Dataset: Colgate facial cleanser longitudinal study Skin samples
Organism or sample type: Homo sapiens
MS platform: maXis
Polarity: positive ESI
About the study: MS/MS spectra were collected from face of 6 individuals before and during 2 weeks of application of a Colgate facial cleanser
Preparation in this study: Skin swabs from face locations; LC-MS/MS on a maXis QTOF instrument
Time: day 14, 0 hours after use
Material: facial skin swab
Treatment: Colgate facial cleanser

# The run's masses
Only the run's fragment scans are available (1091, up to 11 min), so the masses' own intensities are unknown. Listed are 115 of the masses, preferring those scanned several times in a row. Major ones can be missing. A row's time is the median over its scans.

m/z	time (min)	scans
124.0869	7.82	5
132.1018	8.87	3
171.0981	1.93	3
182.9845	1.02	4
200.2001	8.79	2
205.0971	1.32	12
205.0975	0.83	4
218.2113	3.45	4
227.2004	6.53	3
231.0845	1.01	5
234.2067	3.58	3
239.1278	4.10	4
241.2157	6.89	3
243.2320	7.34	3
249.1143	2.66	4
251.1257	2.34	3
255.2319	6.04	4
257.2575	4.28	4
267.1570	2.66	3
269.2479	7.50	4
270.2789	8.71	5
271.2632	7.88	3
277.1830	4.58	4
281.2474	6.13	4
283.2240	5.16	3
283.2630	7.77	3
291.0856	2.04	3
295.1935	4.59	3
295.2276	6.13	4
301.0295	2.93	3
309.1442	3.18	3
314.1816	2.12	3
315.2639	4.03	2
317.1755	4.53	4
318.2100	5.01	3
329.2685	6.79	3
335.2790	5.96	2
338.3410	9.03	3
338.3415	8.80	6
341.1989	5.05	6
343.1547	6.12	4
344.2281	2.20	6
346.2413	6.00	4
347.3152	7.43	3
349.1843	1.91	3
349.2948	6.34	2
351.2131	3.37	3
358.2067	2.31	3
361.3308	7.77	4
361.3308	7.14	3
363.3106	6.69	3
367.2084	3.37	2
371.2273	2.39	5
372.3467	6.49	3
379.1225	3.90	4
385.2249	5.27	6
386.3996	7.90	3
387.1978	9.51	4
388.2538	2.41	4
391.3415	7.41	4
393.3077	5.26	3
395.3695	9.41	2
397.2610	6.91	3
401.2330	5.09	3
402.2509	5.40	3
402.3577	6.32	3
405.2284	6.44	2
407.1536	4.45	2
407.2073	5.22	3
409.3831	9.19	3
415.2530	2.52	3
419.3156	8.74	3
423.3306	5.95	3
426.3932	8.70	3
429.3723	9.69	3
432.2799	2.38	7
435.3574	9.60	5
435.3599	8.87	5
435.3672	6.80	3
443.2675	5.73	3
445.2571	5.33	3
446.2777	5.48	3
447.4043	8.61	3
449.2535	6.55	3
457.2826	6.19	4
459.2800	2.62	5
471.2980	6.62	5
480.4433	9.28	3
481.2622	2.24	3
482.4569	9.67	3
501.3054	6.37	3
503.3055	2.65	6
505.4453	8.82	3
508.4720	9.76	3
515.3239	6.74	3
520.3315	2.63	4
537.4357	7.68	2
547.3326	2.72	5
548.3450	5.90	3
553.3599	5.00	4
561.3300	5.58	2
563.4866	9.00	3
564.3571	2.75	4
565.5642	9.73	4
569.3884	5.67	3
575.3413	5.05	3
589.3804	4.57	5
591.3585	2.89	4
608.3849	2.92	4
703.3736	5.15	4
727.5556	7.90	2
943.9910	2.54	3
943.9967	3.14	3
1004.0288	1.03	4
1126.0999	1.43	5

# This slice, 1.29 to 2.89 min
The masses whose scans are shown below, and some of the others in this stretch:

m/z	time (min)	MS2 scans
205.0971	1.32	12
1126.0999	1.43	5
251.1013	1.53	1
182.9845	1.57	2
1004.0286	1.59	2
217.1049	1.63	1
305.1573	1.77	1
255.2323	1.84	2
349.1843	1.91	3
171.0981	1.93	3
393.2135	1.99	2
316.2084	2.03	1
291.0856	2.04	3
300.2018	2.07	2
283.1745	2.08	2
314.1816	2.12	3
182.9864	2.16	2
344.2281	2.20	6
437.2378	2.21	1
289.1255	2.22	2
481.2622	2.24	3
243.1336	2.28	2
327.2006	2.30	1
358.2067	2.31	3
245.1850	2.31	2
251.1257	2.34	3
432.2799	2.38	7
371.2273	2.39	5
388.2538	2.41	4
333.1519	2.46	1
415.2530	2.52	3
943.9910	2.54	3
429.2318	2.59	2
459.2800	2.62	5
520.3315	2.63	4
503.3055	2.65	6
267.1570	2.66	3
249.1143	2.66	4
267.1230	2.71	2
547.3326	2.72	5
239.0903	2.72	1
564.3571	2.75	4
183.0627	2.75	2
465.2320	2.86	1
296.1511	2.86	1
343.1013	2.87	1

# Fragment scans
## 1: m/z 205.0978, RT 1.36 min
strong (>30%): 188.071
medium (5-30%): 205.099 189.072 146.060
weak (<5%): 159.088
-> The ion is C11H13N2O2+. Likely class: Indoles and derivatives.
Peak assignments: m/z 205.099 precursor | m/z 188.071 C11H10NO2+ | m/z 146.060 C9H8NO+

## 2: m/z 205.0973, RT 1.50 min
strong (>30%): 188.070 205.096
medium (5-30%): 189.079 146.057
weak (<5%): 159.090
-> The ion is C11H13N2O2+. Likely class: Indoles and derivatives.
Peak assignments: m/z 205.096 precursor | m/z 188.070 C11H10NO2+ | m/z 159.090 C10H11N2+

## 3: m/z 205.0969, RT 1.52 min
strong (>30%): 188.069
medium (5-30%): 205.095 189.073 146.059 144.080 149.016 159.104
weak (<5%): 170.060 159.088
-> The ion is C11H13N2O2+. Likely class: Indoles and derivatives.
Peak assignments: m/z 205.095 precursor | m/z 188.069 C11H10NO2+ | m/z 170.060 C11H8NO+ | m/z 146.059 C9H8NO+ | m/z 144.080 C10H10N+

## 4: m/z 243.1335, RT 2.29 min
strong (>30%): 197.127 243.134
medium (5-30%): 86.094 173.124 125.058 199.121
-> Likely formula C11H18N2O4 ([M+H]+, ion C11H19N2O4+). Likely class: Carboxylic acids and derivatives.
Peak assignments: m/z 243.134 precursor | m/z 197.127 C10H17N2O2+
Candidates for C11H18N2O4 [M+H]+, with the chance of each: Pyroglutamylleucine, CC(C)CC(NC(=O)C1CCC(=O)N1)C(=O)O: 0.43 | PyroglutamylIsoleucine, CCC(C)C(NC(=O)C1CCC(=O)N1)C(=O)O: 0.28 | none of these: 0.29

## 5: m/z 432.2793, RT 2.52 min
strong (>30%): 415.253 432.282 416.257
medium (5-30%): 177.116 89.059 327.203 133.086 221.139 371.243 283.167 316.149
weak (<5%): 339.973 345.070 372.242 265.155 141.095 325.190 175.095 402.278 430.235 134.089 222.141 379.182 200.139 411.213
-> The ion is C18H42NO10+. Another ion of the same compound would help confirm this.
Peak assignments: m/z 432.282 precursor | m/z 415.253 C18H39O10+ | m/z 221.139 C10H21O5+ | m/z 175.095 C8H15O4+ | m/z 133.086 C6H13O3+ | m/z 89.059 C4H9O2+

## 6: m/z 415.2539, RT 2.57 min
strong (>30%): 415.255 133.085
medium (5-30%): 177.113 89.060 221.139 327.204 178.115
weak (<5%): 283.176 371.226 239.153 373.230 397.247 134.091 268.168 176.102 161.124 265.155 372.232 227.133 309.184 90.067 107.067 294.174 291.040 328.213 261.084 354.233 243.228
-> [M+H]+ of C18H38O10. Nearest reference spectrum Nonaethylene glycol, OCCOCCOCCOCCOCCOCCOCCOCCOCCO; the fit is partial, so an isomer is as likely. Compound class: Organic oxygen compounds / Organooxygen compounds.
Peak assignments: m/z 371.226 C16H35O9+ | m/z 327.204 C14H31O8+ | m/z 283.176 C12H27O7+ | m/z 221.139 C10H21O5+ | m/z 177.113 C8H17O4+ | m/z 133.085 C6H13O3+ | m/z 89.060 C4H9O2+

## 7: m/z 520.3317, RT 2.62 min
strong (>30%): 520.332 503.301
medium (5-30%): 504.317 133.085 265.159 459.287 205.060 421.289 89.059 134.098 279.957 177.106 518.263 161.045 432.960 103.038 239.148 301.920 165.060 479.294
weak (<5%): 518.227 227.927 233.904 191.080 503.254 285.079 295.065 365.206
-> Ion formula probably C22H50NO12+. A better scan would help confirm this.

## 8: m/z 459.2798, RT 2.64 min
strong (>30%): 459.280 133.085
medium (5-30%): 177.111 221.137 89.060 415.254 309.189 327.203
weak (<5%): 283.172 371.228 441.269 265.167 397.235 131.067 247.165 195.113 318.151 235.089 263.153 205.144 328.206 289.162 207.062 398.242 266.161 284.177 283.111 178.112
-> Formula C20H42O11, ion [M+H]+. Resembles decaethylene glycol (C(COCCOCCOCCOCCOCCO)OCCOCCOCCOCCO) but not peak for peak; possibly an isomer. (Organic oxygen compounds / Organooxygen compounds).
Peak assignments: m/z 459.280 precursor | m/z 441.269 C20H41O10+ | m/z 415.254 C18H39O10+ | m/z 371.228 C16H35O9+ | m/z 327.203 C14H31O8+ | m/z 309.189 C14H29O7+ | m/z 221.137 C10H21O5+ | m/z 177.111 C8H17O4+ | m/z 133.085 C6H13O3+ | m/z 89.060 C4H9O2+

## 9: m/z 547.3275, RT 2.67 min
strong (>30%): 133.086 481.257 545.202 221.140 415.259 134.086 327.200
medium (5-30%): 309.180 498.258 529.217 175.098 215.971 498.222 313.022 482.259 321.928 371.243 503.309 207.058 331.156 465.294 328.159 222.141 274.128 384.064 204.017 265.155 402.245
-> Ion formula probably C24H51O13+. A better scan would help confirm this.

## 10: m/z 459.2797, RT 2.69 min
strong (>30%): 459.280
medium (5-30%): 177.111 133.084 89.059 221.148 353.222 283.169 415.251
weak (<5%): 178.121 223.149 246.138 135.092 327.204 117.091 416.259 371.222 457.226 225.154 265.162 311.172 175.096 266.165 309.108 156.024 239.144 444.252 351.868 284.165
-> Likely decaethylene glycol, OCCOCCOCCOCCOCCOCCOCCOCCOCCOCCO (C20H42O11, [M+H]+).

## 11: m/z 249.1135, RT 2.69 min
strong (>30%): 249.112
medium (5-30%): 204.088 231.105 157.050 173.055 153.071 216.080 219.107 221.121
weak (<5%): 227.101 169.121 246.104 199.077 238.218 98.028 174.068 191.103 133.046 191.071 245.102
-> Ion formula probably C14H17O4+. A better scan would help confirm this.

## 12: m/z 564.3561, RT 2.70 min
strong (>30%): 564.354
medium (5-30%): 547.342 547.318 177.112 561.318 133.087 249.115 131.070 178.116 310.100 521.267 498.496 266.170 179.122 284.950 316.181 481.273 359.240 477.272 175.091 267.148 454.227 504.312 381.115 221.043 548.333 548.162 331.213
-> The ion is C24H54NO13+. A better scan would help confirm this.

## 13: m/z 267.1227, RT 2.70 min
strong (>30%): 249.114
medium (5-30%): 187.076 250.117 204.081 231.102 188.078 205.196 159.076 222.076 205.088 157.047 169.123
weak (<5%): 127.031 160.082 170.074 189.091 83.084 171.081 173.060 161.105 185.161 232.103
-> The ion is C14H19O5+. A better scan would help confirm this.

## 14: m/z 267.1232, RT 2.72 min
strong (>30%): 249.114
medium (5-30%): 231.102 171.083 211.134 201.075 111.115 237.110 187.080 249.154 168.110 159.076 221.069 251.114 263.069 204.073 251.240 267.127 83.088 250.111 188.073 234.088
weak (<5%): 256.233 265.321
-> Ion formula probably C14H19O5+. A better scan would help confirm this.

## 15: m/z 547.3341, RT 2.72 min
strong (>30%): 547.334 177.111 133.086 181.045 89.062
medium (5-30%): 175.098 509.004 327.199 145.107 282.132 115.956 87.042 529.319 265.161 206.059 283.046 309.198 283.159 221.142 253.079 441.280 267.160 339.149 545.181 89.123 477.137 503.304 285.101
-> The ion is C24H51O13+. A better scan would help confirm this.

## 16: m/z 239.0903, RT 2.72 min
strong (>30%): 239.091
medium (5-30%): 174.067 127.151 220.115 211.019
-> Ion formula probably C12H15O5+.

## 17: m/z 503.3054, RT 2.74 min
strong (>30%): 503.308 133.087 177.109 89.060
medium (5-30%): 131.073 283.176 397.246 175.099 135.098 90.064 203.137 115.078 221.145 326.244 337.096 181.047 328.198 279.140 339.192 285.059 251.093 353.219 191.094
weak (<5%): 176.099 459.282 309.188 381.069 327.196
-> Likely undecaethylene glycol, OCCOCCOCCOCCOCCOCCOCCOCCOCCOCCOCCO (C22H46O12, [M+H]+).

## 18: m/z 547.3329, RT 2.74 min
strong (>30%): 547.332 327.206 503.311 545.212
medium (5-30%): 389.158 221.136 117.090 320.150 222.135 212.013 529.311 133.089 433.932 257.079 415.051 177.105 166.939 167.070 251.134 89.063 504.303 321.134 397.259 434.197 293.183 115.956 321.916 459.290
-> Ion formula probably C24H51O13+. A better scan would help confirm this. Much of the strong signal is not assigned to this ion.

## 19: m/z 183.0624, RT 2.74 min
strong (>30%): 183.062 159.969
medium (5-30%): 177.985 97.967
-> Likely inorganic or metal-containing ion. A better scan would help confirm this.

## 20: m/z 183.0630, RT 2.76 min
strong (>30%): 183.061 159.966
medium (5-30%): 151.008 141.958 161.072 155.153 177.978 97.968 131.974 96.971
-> Likely inorganic or metal-containing ion.

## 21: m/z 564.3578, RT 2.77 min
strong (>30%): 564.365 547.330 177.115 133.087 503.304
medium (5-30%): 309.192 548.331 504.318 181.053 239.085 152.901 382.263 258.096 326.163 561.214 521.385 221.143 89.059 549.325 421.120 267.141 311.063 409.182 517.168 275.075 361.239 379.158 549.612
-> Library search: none. No confident formula. Precursor loses NH3 to 547.330. By mass alone: 89.059 C4H9O2+. Commonly read as 89.059 (polyethylene glycol unit), though other structures fit.

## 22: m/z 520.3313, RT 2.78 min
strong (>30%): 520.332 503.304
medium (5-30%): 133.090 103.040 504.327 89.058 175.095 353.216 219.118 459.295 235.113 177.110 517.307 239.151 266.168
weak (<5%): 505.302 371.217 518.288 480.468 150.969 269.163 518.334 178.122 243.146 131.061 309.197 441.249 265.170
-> Elutes with scan 17, and the two masses fit one molecule, C22H46O12, as [M+H]+ there and [M+NH4]+ here. So this ion is probably C22H50NO12+.
Peak assignments: m/z 520.332 precursor | m/z 503.304 C22H47O12+ | m/z 235.113 C17H15O+ | m/z 219.118 C17H15+ | m/z 178.122 C11H16NO+ | m/z 177.110 C8H17O4+ | m/z 175.095 C8H15O4+

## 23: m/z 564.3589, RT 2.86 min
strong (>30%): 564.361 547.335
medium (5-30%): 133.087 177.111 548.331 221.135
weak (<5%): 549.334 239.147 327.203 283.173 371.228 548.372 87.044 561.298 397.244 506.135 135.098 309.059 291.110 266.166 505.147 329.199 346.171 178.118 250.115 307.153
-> Likely dodecaethylene glycol, OCCOCCOCCOCCOCCOCCOCCOCCOCCOCCOCCOCCO (C24H50O13, [M+NH4]+). Likely class: Organooxygen compounds.
Peak assignments: m/z 564.361 precursor | m/z 548.331 C23H50NO13+ | m/z 547.335 C24H51O13+ | m/z 371.228 C16H35O9+ from *OCCOCCOCCOCCOCCOCCOCCOCCO | m/z 327.203 C14H31O8+ from *OCCOCCOCCOCCOCCOCCOCCO | m/z 283.173 C12H27O7+ from *OCCOCCOCCOCCOCCOCCO | m/z 239.147 C10H23O6+ from *OCCOCCOCCOCCOCCO | m/z 177.111 C8H17O4+ from *CCOCCOCCOCCO | m/z 133.087 C6H13O3+ from *CCOCCOCCO | m/z 87.044 C4H7O2+
Candidates for C24H50O13 [M+NH4]+, with the chance of each: dodecaethylene glycol, OCCOCCOCCOCCOCCOCCOCCOCCOCCOCCOCCOCCO: 0.77 | none of these: 0.23

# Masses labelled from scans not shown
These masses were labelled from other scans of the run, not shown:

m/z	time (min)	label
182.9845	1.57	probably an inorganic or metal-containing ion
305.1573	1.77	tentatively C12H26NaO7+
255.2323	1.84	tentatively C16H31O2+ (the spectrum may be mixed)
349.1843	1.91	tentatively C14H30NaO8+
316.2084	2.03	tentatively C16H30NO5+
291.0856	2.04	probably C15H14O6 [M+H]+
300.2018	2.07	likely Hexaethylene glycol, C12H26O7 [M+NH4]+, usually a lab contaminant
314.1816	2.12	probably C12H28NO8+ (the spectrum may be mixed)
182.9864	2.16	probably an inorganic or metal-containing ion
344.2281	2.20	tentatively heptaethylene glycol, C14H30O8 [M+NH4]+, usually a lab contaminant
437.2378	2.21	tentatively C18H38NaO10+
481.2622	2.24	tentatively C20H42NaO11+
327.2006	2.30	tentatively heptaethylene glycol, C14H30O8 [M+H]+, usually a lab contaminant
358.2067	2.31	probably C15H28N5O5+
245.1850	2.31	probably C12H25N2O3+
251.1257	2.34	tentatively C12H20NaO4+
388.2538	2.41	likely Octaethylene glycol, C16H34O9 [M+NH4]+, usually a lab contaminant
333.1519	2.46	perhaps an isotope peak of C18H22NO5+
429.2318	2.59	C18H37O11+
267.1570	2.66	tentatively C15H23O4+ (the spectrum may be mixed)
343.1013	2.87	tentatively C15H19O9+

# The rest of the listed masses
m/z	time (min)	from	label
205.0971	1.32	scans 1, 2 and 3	C11H13N2O2+
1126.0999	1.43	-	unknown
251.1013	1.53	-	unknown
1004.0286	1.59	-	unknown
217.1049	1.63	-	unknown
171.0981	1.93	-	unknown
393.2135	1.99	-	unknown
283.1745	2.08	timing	probably [M+H]+ of the molecule that gives 300.2018 (likely Hexaethylene glycol), usually a lab contaminant
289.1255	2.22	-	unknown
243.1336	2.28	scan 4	probably C11H18N2O4 [M+H]+
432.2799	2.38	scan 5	probably C18H42NO10+
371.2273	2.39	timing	probably [M+H]+ of the molecule that gives 388.2538 (likely Octaethylene glycol), usually a lab contaminant
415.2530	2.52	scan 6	tentatively Nonaethylene glycol or an isomer, C18H38O10 [M+H]+, usually a lab contaminant
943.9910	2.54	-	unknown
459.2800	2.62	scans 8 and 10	likely decaethylene glycol, C20H42O11 [M+H]+, usually a lab contaminant
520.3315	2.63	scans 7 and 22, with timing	probably [M+NH4]+ of the molecule that gives 503.3055 (likely undecaethylene glycol), usually a lab contaminant
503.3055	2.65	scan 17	likely undecaethylene glycol, C22H46O12 [M+H]+, usually a lab contaminant
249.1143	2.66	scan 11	tentatively C14H17O4+
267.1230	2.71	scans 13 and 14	probably C14H19O5+
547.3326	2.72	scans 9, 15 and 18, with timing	probably [M+H]+ of the molecule that gives 564.3571 (likely dodecaethylene glycol), usually a lab contaminant
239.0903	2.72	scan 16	tentatively C12H15O5+
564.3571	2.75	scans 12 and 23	likely dodecaethylene glycol, C24H50O13 [M+NH4]+, usually a lab contaminant
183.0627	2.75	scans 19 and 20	probably an inorganic or metal-containing ion
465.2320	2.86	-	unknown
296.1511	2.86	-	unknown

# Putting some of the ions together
- At 2.07 min, 2 masses probably come from one molecule, likely Hexaethylene glycol (C12H26O7), usually a lab contaminant: 300.2018 [M+NH4]+ and 283.1745 [M+H]+.
- At 2.41 min, 2 masses probably come from one molecule, likely Octaethylene glycol (C16H34O9), usually a lab contaminant: 388.2538 [M+NH4]+ and 371.2273 [M+H]+.
- At 2.65 min, 2 masses probably come from one molecule, likely undecaethylene glycol (C22H46O12), usually a lab contaminant: 503.3055 [M+H]+ and 520.3315 [M+NH4]+.
- At 2.75 min, 2 masses probably come from one molecule, likely dodecaethylene glycol (C24H50O13), usually a lab contaminant: 564.3571 [M+NH4]+ and 547.3326 [M+H]+.